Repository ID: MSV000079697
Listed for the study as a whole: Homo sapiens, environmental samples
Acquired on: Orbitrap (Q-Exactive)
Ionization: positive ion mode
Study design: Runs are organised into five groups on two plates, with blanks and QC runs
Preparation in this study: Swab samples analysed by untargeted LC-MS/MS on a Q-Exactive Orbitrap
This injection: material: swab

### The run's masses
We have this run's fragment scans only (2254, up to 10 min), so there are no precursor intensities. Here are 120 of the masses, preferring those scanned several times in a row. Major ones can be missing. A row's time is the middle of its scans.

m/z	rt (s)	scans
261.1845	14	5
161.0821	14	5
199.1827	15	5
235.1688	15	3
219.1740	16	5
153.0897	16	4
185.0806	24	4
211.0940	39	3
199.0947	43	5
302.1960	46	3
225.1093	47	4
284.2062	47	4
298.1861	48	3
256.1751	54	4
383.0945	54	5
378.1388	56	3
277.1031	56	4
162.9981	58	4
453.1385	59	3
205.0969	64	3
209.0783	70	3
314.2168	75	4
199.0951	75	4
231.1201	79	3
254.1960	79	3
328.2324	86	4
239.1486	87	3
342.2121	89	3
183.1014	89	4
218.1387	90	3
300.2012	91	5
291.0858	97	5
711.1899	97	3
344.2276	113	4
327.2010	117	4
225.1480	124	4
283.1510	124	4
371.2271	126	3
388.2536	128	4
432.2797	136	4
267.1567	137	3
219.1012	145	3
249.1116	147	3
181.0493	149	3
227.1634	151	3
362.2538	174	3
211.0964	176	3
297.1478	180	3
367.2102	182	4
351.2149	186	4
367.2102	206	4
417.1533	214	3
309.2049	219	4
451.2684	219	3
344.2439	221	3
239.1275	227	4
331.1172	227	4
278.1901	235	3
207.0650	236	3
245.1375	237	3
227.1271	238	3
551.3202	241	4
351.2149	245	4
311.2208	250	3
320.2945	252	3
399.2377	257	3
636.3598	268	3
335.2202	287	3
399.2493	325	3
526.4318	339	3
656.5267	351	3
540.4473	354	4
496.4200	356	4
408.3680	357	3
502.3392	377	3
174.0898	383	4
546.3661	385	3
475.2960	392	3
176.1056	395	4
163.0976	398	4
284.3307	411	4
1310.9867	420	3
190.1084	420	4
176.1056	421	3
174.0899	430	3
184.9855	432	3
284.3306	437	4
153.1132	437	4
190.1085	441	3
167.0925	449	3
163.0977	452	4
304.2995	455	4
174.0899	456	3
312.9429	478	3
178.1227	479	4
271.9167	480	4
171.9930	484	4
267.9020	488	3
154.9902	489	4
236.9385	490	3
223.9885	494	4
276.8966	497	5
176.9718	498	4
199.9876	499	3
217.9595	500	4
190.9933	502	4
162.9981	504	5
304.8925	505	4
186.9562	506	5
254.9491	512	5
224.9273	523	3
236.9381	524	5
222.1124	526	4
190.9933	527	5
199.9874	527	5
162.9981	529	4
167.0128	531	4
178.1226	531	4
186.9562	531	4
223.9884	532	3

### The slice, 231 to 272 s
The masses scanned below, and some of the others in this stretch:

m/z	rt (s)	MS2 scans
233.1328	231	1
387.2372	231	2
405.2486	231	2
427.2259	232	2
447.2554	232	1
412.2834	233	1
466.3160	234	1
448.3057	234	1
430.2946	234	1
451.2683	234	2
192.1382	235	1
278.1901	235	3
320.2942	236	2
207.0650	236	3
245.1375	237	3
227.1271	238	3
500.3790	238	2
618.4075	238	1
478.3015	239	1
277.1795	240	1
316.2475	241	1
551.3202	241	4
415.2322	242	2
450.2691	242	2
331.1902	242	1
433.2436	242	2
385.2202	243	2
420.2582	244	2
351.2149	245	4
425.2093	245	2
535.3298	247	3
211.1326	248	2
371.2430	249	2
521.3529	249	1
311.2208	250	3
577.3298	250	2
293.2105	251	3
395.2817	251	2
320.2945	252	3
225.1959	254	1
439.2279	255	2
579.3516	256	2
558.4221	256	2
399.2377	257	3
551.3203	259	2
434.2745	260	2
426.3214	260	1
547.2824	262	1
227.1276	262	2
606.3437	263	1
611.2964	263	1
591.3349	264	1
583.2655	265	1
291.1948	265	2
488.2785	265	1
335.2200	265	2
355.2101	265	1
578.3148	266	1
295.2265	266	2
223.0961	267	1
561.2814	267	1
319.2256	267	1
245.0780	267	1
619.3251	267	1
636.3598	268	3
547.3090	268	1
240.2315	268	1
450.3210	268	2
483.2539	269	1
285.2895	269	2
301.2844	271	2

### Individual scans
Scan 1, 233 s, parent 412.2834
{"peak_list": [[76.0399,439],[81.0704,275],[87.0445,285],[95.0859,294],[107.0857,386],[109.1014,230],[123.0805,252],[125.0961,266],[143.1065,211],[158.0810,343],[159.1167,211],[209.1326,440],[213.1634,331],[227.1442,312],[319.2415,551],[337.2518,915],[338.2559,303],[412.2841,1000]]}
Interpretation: Composition C26H38NO3+; not identified further. Confidence 0.99. Likely class: Steroids and steroid derivatives. May be an in-source fragment.
Assigned peaks: m/z 76.0399 C2H6NO2+; m/z 81.0704 C6H9+; m/z 87.0445 C4H7O2+; m/z 95.0859 C7H11+; m/z 107.0857 C8H11+; m/z 109.1014 C8H13+; m/z 123.0805 C8H11O+; m/z 125.0961 C8H13O+; m/z 143.1065 C8H15O2+; m/z 158.0810 C7H12NO3+; m/z 159.1167 C12H15+; m/z 209.1326 C16H17+; m/z 213.1634 C16H21+; m/z 319.2415 C24H31+; m/z 337.2518 C24H33O+; m/z 412.2841 C26H38NO3+ (precursor)

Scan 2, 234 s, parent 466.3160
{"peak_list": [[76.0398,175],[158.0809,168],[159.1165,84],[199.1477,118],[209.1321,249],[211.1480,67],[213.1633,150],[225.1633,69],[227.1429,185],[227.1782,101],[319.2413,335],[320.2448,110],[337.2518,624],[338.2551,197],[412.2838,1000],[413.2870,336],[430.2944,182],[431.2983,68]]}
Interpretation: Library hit: glycocholic acid; C26H43NO6; [M+H]+; CC(CCC(=O)NCC(=O)O)C1CCC2C3C(O)CC4CC(O)CCC4(C)C3CC(O)C12C. A positional isomer or stereoisomer could give the same spectrum.
Assigned peaks: m/z 76.0398 C2H6NO2+; m/z 158.0809 C7H12NO3+ (piece *C(C)CCC(=O)NCC(=O)O); m/z 159.1165 C12H15+; m/z 199.1477 C15H19+; m/z 209.1321 C16H17+; m/z 211.1480 C16H19+; m/z 213.1633 C16H21+; m/z 225.1633 C17H21+; m/z 227.1429 C16H19O+; m/z 319.2413 C24H31+; m/z 337.2518 C24H33O+; m/z 412.2838 C26H38NO3+; m/z 430.2944 C26H40NO4+

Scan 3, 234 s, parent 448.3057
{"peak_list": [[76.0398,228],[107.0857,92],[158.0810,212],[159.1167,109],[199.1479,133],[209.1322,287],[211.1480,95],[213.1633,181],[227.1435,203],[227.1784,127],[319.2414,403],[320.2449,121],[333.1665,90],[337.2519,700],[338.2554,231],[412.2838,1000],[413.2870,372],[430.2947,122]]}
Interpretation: Elutes with scan 2, and the two masses fit one molecule, C26H43NO6, as [M+H]+ there and [M+H-H2O]+ here. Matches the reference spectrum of glycocholic acid. Formula C26H43NO6, ion [M+H-H2O]+, structure CC(CCC(=O)NCC(=O)O)C1CCC2C3C(O)CC4CC(O)CCC4(C)C3CC(O)C12C.
Assigned peaks: m/z 76.0398 C2H6NO2+; m/z 107.0857 C8H11+; m/z 158.0810 C7H12NO3+ (piece *C(C)CCC(=O)NCC(=O)O); m/z 159.1167 C12H15+; m/z 199.1479 C15H19+; m/z 209.1322 C16H17+; m/z 211.1480 C16H19+; m/z 213.1633 C16H21+; m/z 227.1435 C16H19O+; m/z 227.1784 C17H23+; m/z 319.2414 C24H31+; m/z 337.2519 C24H33O+; m/z 412.2838 C26H38NO3+; m/z 430.2947 C26H40NO4+

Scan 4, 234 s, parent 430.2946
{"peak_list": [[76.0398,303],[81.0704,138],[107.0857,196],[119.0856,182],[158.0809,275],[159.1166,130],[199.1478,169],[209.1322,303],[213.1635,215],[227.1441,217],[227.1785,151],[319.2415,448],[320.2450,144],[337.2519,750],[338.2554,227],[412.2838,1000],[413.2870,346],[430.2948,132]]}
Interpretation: Appears at about the same time as scan 2, and together they fit one molecule, C26H43NO6, as [M+H]+ there and [M+H-2H2O]+ here. The ion is then C26H40NO4+.
Assigned peaks: m/z 76.0398 C2H6NO2+; m/z 81.0704 C6H9+; m/z 107.0857 C8H11+; m/z 119.0856 C9H11+; m/z 158.0809 C7H12NO3+; m/z 159.1166 C12H15+; m/z 199.1478 C15H19+; m/z 209.1322 C16H17+; m/z 213.1635 C16H21+; m/z 227.1785 C17H23+; m/z 319.2415 C24H31+; m/z 337.2519 C24H33O+; m/z 412.2838 C26H38NO3+; m/z 430.2948 C26H40NO4+ (precursor)

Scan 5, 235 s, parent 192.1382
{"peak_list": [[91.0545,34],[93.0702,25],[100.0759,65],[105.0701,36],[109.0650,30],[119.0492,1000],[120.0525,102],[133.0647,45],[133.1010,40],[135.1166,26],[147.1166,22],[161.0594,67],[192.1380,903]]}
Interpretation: DEET, C12H17NO, [M+H]+, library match (level 2). SMILES c1cc(C)cc(C(=O)N(CC)CC)c1.
Assigned peaks: m/z 91.0545 C7H7+ (piece *c1cccc(C)c1); m/z 100.0759 C5H10NO+ (piece *C(=O)N(CC)CC); m/z 109.0650 C7H9O+; m/z 119.0492 C8H7O+ (piece *C(=O)c1cccc(C)c1); m/z 192.1380 C12H18NO+ (precursor)

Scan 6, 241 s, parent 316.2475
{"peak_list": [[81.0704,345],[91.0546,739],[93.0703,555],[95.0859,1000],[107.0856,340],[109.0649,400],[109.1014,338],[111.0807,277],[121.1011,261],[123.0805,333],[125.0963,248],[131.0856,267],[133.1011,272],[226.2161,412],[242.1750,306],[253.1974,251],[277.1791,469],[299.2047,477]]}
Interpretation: Composition C17H34NO4+; not identified further. Confidence 0.97.
Assigned peaks: m/z 81.0704 C6H9+; m/z 91.0546 C7H7+; m/z 93.0703 C7H9+; m/z 95.0859 C7H11+; m/z 107.0856 C8H11+; m/z 109.0649 C7H9O+; m/z 109.1014 C8H13+; m/z 111.0807 C7H11O+; m/z 121.1011 C9H13+; m/z 123.0805 C8H11O+; m/z 125.0963 C8H13O+; m/z 131.0856 C10H11+; m/z 226.2161 C14H28NO+; m/z 242.1750 C13H24NO3+

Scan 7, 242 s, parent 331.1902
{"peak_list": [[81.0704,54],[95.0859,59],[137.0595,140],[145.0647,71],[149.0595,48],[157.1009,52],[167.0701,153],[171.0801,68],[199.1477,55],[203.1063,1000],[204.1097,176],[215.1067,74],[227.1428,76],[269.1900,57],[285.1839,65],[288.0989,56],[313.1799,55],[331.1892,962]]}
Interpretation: Composition C20H27O4+; not identified further. Confidence 1.00.
Assigned peaks: m/z 81.0704 C6H9+; m/z 95.0859 C7H11+; m/z 137.0595 C8H9O2+; m/z 145.0647 C10H9O+; m/z 149.0595 C9H9O2+; m/z 157.1009 C12H13+; m/z 167.0701 C9H11O3+; m/z 171.0801 C12H11O+; m/z 199.1477 C15H19+; m/z 203.1063 C13H15O2+; m/z 215.1067 C14H15O2+; m/z 227.1428 C16H19O+; m/z 269.1900 C19H25O+; m/z 285.1839 C19H25O2+; m/z 313.1799 C20H25O3+; m/z 331.1892 C20H27O4+ (precursor)

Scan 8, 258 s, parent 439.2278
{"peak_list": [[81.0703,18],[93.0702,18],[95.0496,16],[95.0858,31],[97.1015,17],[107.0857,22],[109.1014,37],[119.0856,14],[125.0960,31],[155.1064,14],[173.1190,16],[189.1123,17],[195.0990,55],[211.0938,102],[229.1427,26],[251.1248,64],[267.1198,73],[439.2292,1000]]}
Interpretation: Ion C21H36NaO8+, likely [M+Na]+ of C21H36O8; structure open. Confidence 0.98.
Assigned peaks: m/z 81.0703 C6H9+; m/z 93.0702 C7H9+; m/z 95.0496 C6H7O+; m/z 95.0858 C7H11+; m/z 97.1015 C7H13+; m/z 107.0857 C8H11+; m/z 109.1014 C8H13+; m/z 119.0856 C9H11+; m/z 125.0960 C8H13O+; m/z 155.1064 C9H15O2+; m/z 189.1123 C9H17O4+; m/z 195.0990 C9H16NaO3+; m/z 211.0938 C9H16NaO4+; m/z 229.1427 C12H21O4+; m/z 251.1248 C12H20NaO4+; m/z 267.1198 C12H20NaO5+; m/z 439.2292 C21H36NaO8+ (precursor)

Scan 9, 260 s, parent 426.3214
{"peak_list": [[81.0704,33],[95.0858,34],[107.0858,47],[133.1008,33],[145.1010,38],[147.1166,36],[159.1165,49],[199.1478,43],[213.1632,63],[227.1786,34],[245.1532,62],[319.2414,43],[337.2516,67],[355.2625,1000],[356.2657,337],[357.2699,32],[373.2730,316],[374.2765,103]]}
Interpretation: Neutral formula C24H40O5 ([M+NH4]+); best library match cholic acid, SMILES CC(CCC(=O)O)C1CCC2C3C(O)CC4CC(O)CCC4(C)C3CC(O)C12C. No standard was run, so an isomer is possible. Belongs to Steroids and steroid derivatives.
Assigned peaks: m/z 81.0704 C6H9+; m/z 95.0858 C7H11+; m/z 107.0858 C8H11+; m/z 145.1010 C11H13+; m/z 147.1166 C11H15+; m/z 159.1165 C12H15+; m/z 199.1478 C15H19+; m/z 213.1632 C16H21+; m/z 227.1786 C17H23+; m/z 337.2516 C24H33O+; m/z 355.2625 C24H35O2+; m/z 373.2730 C24H37O3+

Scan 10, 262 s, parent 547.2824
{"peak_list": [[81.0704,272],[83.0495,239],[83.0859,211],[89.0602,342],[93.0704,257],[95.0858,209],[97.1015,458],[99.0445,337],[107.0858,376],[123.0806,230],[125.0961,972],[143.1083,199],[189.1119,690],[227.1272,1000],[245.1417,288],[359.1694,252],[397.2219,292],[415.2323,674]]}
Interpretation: By mass alone: 125.0961 C8H13O+, 123.0806 C8H11O+, 107.0858 C8H11+, 99.0445 C5H7O2+, 97.1015 C7H13+, 95.0858 C7H11+, 93.0704 C7H9+, 89.0602 C4H9O2+, 83.0859 C6H11+, 83.0495 C5H7O+, 81.0704 C6H9+. Possible markers: 89.0602 (polyethylene glycol unit).

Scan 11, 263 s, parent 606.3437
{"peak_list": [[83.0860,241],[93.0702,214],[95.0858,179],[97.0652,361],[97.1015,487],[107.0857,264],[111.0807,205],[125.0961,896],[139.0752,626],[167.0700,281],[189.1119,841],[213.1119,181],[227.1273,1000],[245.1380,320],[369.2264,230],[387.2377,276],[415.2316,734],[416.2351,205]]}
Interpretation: By mass alone: 125.0961 C8H13O+, 111.0807 C7H11O+, 107.0857 C8H11+, 97.1015 C7H13+, 97.0652 C6H9O+, 95.0858 C7H11+, 93.0702 C7H9+, 83.0860 C6H11+.

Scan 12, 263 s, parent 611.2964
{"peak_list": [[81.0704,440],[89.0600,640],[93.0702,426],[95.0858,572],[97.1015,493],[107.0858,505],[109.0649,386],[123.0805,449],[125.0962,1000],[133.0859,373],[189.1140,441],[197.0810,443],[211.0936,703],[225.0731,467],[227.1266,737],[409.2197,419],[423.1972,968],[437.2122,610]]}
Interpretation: By mass alone: 125.0962 C8H13O+, 123.0805 C8H11O+, 109.0649 C7H9O+, 107.0858 C8H11+, 97.1015 C7H13+, 95.0858 C7H11+, 93.0702 C7H9+, 89.0600 C4H9O2+, 81.0704 C6H9+. Possible markers: 89.0600 (polyethylene glycol unit).

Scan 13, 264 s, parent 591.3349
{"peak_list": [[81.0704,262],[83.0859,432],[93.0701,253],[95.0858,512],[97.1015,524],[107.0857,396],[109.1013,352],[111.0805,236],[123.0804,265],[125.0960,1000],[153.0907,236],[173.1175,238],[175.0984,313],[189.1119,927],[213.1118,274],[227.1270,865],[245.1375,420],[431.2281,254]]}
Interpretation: By mass alone: 173.1175 C9H17O3+, 125.0960 C8H13O+, 123.0804 C8H11O+, 111.0805 C7H11O+, 109.1013 C8H13+, 107.0857 C8H11+, 97.1015 C7H13+, 95.0858 C7H11+, 93.0701 C7H9+, 83.0859 C6H11+, 81.0704 C6H9+. Candidate ion formulas, none certain: C29H51O12+, score 0.11.

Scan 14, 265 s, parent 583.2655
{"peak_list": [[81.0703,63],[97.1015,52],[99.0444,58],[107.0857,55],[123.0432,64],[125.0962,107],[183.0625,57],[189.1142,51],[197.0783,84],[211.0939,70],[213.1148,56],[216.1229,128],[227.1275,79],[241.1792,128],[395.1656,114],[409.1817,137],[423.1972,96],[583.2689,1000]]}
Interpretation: By mass alone: 125.0962 C8H13O+, 107.0857 C8H11+, 99.0444 C5H7O2+, 97.1015 C7H13+, 81.0703 C6H9+.

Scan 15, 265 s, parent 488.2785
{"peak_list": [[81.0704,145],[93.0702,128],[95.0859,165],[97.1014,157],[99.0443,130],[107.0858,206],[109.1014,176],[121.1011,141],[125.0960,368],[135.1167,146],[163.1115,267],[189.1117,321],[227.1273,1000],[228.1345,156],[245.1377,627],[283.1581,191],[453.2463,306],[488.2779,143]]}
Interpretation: By mass alone: 163.1115 C11H15O+, 135.1167 C10H15+, 125.0960 C8H13O+, 121.1011 C9H13+, 109.1014 C8H13+, 107.0858 C8H11+, 99.0443 C5H7O2+, 97.1014 C7H13+, 95.0859 C7H11+, 93.0702 C7H9+, 81.0704 C6H9+. Candidate ion formulas, none certain: C23H42N3O6S+, score 0.42.

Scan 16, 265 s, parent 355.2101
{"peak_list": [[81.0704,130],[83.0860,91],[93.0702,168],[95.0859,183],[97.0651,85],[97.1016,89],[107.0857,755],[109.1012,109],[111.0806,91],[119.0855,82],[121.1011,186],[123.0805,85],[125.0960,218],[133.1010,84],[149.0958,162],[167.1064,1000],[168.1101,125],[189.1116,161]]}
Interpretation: Ion C19H31O6+, likely [M+H]+ of C19H30O6; structure open. Confidence 0.87.
Assigned peaks: m/z 81.0704 C6H9+; m/z 83.0860 C6H11+; m/z 93.0702 C7H9+; m/z 95.0859 C7H11+; m/z 97.0651 C6H9O+; m/z 97.1016 C7H13+; m/z 107.0857 C8H11+; m/z 109.1012 C8H13+; m/z 111.0806 C7H11O+; m/z 119.0855 C9H11+; m/z 121.1011 C9H13+; m/z 123.0805 C8H11O+; m/z 125.0960 C8H13O+; m/z 149.0958 C10H13O+; m/z 167.1064 C10H15O2+; m/z 189.1116 C9H17O4+

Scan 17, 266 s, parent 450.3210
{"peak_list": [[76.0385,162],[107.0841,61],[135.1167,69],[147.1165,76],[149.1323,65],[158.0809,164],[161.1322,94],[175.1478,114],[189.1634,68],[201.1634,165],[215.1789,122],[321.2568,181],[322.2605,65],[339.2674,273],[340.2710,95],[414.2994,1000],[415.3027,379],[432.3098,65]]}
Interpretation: Putatively Glycoursodeoxycholic acid (C26H43NO5, [M+H]+): OC1CCC2(C)C(C1)CC(O)C1C2CCC2(C)C(C(C)CCC(=O)NCC(=O)O)CCC12 Could also be glycodeoxycholic acid (CC(CCC(=O)NCC(=O)O)C1CCC2C3CCC4CC(O)CCC4(C)C3CC(O)C12C). Belongs to Lipids and lipid-like molecules > Steroids and steroid derivatives.
Assigned peaks: m/z 76.0385 C2H6NO2+; m/z 135.1167 C10H15+; m/z 147.1165 C11H15+; m/z 149.1323 C11H17+; m/z 158.0809 C7H12NO3+; m/z 161.1322 C12H17+; m/z 175.1478 C13H19+; m/z 189.1634 C14H21+; m/z 201.1634 C15H21+; m/z 215.1789 C16H23+; m/z 321.2568 C24H33+; m/z 339.2674 C24H35O+; m/z 414.2994 C26H40NO3+; m/z 432.3098 C26H42NO4+

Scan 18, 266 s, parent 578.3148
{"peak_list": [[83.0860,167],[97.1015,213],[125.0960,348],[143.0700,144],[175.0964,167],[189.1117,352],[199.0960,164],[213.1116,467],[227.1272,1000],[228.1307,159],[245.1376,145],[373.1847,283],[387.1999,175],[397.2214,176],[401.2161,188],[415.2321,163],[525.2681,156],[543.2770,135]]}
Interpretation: Ion formula probably C27H48NO12+.
Assigned peaks: m/z 83.0860 C6H11+; m/z 97.1015 C7H13+; m/z 125.0960 C8H13O+; m/z 143.0700 C7H11O3+; m/z 175.0964 C8H15O4+; m/z 189.1117 C9H17O4+; m/z 199.0960 C10H15O4+; m/z 213.1116 C11H17O4+; m/z 227.1272 C12H19O4+; m/z 245.1376 C12H21O5+; m/z 373.1847 C18H29O8+; m/z 387.1999 C19H31O8+; m/z 397.2214 C21H33O7+; m/z 401.2161 C20H33O8+; m/z 415.2321 C21H35O8+; m/z 525.2681 C27H41O10+

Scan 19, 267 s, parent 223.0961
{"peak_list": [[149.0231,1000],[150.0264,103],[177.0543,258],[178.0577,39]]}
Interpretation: Likely Diethyl phthalate, CCOC(=O)c1ccccc1C(=O)OCC (C12H14O4, [M+H]+). Confidence 0.86.
Possible structures for C12H14O4 [M+H]+ (probability): 0.86 Diethyl phthalate, CCOC(=O)c1ccccc1C(=O)OCC; 0.14 none of these
Assigned peaks: m/z 149.0231 C8H5O3+; m/z 177.0543 C10H9O3+

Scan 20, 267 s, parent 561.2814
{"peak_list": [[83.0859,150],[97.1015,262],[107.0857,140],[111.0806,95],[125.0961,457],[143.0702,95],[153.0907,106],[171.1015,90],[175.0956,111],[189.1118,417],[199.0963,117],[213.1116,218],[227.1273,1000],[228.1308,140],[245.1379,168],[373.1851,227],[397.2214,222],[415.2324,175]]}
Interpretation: Candidate ion formulas, none certain: C27H46O10P+, score 0.78; C29H41N2O9+, score 0.22. Assuming C27H46O10P+: assigned ions: 397.2214 C21H33O7+, 245.1379 C12H21O5+, 227.1273 C12H19O4+, 213.1116 C11H17O4+, 199.0963 C10H15O4+, 189.1118 C9H17O4+, 175.0956 C8H15O4+, 171.1015 C9H15O3+, 153.0907 C9H13O2+, 143.0702 C7H11O3+, 125.0961 C8H13O+, 111.0806 C7H11O+, 107.0857 C8H11+, 97.1015 C7H13+, 83.0859 C6H11+.

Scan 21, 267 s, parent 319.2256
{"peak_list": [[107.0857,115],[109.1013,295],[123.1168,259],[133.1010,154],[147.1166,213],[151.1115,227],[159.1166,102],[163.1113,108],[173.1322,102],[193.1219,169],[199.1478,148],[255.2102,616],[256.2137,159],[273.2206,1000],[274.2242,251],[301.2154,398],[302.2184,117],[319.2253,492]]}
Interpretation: Composition C20H31O3+; not identified further. Confidence 1.00.
Assigned peaks: m/z 107.0857 C8H11+; m/z 109.1013 C8H13+; m/z 123.1168 C9H15+; m/z 147.1166 C11H15+; m/z 151.1115 C10H15O+; m/z 159.1166 C12H15+; m/z 163.1113 C11H15O+; m/z 173.1322 C13H17+; m/z 193.1219 C12H17O2+; m/z 199.1478 C15H19+; m/z 255.2102 C19H27+; m/z 273.2206 C19H29O+; m/z 301.2154 C20H29O2+; m/z 319.2253 C20H31O3+ (precursor)

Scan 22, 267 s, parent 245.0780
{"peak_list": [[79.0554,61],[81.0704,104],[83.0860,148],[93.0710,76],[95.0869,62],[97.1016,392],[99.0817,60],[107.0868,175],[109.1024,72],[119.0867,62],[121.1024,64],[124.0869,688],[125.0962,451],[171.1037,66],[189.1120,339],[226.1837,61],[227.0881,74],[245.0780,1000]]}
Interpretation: Appears at about the same time as scan 19, and the two masses fit one molecule, C12H14O4, as [M+H]+ there and [M+Na]+ here. So this ion is probably C12H14NaO4+.

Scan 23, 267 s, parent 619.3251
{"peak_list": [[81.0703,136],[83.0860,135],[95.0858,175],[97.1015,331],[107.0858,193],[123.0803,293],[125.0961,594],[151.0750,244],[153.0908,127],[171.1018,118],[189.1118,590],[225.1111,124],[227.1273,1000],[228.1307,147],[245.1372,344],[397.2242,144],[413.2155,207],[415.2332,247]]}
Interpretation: By mass alone: 171.1018 C9H15O3+, 125.0961 C8H13O+, 123.0803 C8H11O+, 107.0858 C8H11+, 97.1015 C7H13+, 95.0858 C7H11+, 83.0860 C6H11+, 81.0703 C6H9+.

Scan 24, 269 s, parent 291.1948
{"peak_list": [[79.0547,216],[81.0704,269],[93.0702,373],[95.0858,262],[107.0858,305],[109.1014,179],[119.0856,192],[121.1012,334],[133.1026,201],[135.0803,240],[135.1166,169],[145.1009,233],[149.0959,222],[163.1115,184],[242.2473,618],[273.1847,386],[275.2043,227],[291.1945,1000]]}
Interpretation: Composition C18H27O3+; not identified further. Confidence 1.00.
Assigned peaks: m/z 79.0547 C6H7+; m/z 81.0704 C6H9+; m/z 93.0702 C7H9+; m/z 95.0858 C7H11+; m/z 107.0858 C8H11+; m/z 109.1014 C8H13+; m/z 119.0856 C9H11+; m/z 121.1012 C9H13+; m/z 135.0803 C9H11O+; m/z 135.1166 C10H15+; m/z 145.1009 C11H13+; m/z 149.0959 C10H13O+; m/z 163.1115 C11H15O+; m/z 273.1847 C18H25O2+; m/z 291.1945 C18H27O3+ (precursor)

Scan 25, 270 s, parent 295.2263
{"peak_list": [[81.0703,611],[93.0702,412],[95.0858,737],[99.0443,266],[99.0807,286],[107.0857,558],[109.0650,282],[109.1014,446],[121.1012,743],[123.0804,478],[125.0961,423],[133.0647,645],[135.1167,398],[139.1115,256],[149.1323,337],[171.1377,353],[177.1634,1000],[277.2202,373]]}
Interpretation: Ion C18H31O3+, likely [M+H]+ of C18H30O3; structure open. Confidence 0.94.
Assigned peaks: m/z 81.0703 C6H9+; m/z 93.0702 C7H9+; m/z 95.0858 C7H11+; m/z 99.0443 C5H7O2+; m/z 99.0807 C6H11O+; m/z 107.0857 C8H11+; m/z 109.0650 C7H9O+; m/z 109.1014 C8H13+; m/z 121.1012 C9H13+; m/z 123.0804 C8H11O+; m/z 125.0961 C8H13O+; m/z 133.0647 C9H9O+; m/z 135.1167 C10H15+; m/z 139.1115 C9H15O+; m/z 149.1323 C11H17+; m/z 171.1377 C10H19O2+; m/z 177.1634 C13H21+

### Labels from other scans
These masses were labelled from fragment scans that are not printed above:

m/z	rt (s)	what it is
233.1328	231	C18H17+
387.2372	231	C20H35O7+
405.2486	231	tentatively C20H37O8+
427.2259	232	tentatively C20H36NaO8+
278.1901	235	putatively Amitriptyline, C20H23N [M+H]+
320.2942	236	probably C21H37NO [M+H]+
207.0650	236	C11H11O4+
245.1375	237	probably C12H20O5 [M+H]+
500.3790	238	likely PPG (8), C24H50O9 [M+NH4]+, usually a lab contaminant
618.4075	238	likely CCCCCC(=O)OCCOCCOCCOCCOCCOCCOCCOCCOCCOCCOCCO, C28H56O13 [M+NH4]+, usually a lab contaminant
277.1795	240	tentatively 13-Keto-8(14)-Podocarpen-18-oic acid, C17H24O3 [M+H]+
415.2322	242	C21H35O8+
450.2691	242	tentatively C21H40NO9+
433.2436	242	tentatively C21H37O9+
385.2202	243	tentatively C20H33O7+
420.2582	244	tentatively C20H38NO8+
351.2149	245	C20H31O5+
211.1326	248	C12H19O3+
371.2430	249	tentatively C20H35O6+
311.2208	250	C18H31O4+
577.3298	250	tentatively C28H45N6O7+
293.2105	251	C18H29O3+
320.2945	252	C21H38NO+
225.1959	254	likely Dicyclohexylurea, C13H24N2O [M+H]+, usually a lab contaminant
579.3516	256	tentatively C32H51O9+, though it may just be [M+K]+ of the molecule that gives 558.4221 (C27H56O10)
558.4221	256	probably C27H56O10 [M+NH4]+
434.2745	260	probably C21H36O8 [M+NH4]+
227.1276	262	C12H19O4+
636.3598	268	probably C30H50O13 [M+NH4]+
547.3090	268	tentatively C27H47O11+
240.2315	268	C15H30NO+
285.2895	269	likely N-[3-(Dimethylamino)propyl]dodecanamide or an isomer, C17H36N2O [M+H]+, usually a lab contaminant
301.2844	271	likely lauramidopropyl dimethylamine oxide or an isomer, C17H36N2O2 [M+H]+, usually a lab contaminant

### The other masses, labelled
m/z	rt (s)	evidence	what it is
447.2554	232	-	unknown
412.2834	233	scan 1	C26H38NO3+
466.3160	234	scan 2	putatively glycocholic acid, C26H43NO6 [M+H]+
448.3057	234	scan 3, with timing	probably [M+H-H2O]+ of the molecule that gives 466.3160 (putatively glycocholic acid)
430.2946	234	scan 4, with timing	probably [M+H-2H2O]+ of the molecule that gives 466.3160 (putatively glycocholic acid)
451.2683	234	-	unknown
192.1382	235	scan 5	putatively DEET, C12H17NO [M+H]+
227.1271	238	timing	probably [M+H-H2O]+ of the molecule that gives 245.1375 (C12H20O5)
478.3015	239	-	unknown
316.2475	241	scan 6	C17H34NO4+
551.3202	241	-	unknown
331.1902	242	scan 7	C20H27O4+
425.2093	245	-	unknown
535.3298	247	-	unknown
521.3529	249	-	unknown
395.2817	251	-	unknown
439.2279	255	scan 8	probably C21H36O8 [M+Na]+
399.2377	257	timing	probably [M+H-H2O]+ of the molecule that gives 434.2745 (C21H36O8)
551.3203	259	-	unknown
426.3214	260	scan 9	putatively cholic acid, C24H40O5 [M+NH4]+
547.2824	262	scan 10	unknown
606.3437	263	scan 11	unknown
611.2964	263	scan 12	unknown
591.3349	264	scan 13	unknown
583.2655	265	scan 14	unknown
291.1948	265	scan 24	C18H27O3+
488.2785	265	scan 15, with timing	probably [M+K]+ of the molecule that gives 450.3210 (putatively Glycoursodeoxycholic acid or an isomer)
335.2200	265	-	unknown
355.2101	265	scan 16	probably C19H30O6 [M+H]+
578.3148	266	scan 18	tentatively C27H48NO12+
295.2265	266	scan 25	probably C18H30O3 [M+H]+
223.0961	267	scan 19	likely Diethyl phthalate, C12H14O4 [M+H]+, usually a lab contaminant
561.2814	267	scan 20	unknown
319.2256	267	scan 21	C20H31O3+
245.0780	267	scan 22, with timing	probably [M+Na]+ of the molecule that gives 223.0961 (likely Diethyl phthalate), usually a lab contaminant
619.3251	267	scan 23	unknown
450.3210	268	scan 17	putatively Glycoursodeoxycholic acid or an isomer, C26H43NO5 [M+H]+
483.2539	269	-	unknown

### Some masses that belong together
- At 234 s, 3 masses probably come from one molecule, putatively glycocholic acid (C26H43NO6): 466.3160 [M+H]+, 448.3057 [M+H-H2O]+ and 430.2946 [M+H-2H2O]+.
- At 237 s, 2 masses probably come from one molecule, C12H20O5: 245.1375 [M+H]+ and 227.1271 [M+H-H2O]+.
- At 260 s, 2 masses probably come from one molecule, C21H36O8: 434.2745 [M+NH4]+ and 399.2377 [M+H-H2O]+.
- At 267 s, 2 masses probably come from one molecule, likely Diethyl phthalate (C12H14O4), usually a lab contaminant: 223.0961 [M+H]+ and 245.0780 [M+Na]+.
- At 268 s, 2 masses probably come from one molecule, putatively Glycoursodeoxycholic acid or an isomer (C26H43NO5): 450.3210 [M+H]+ and 488.2785 [M+K]+.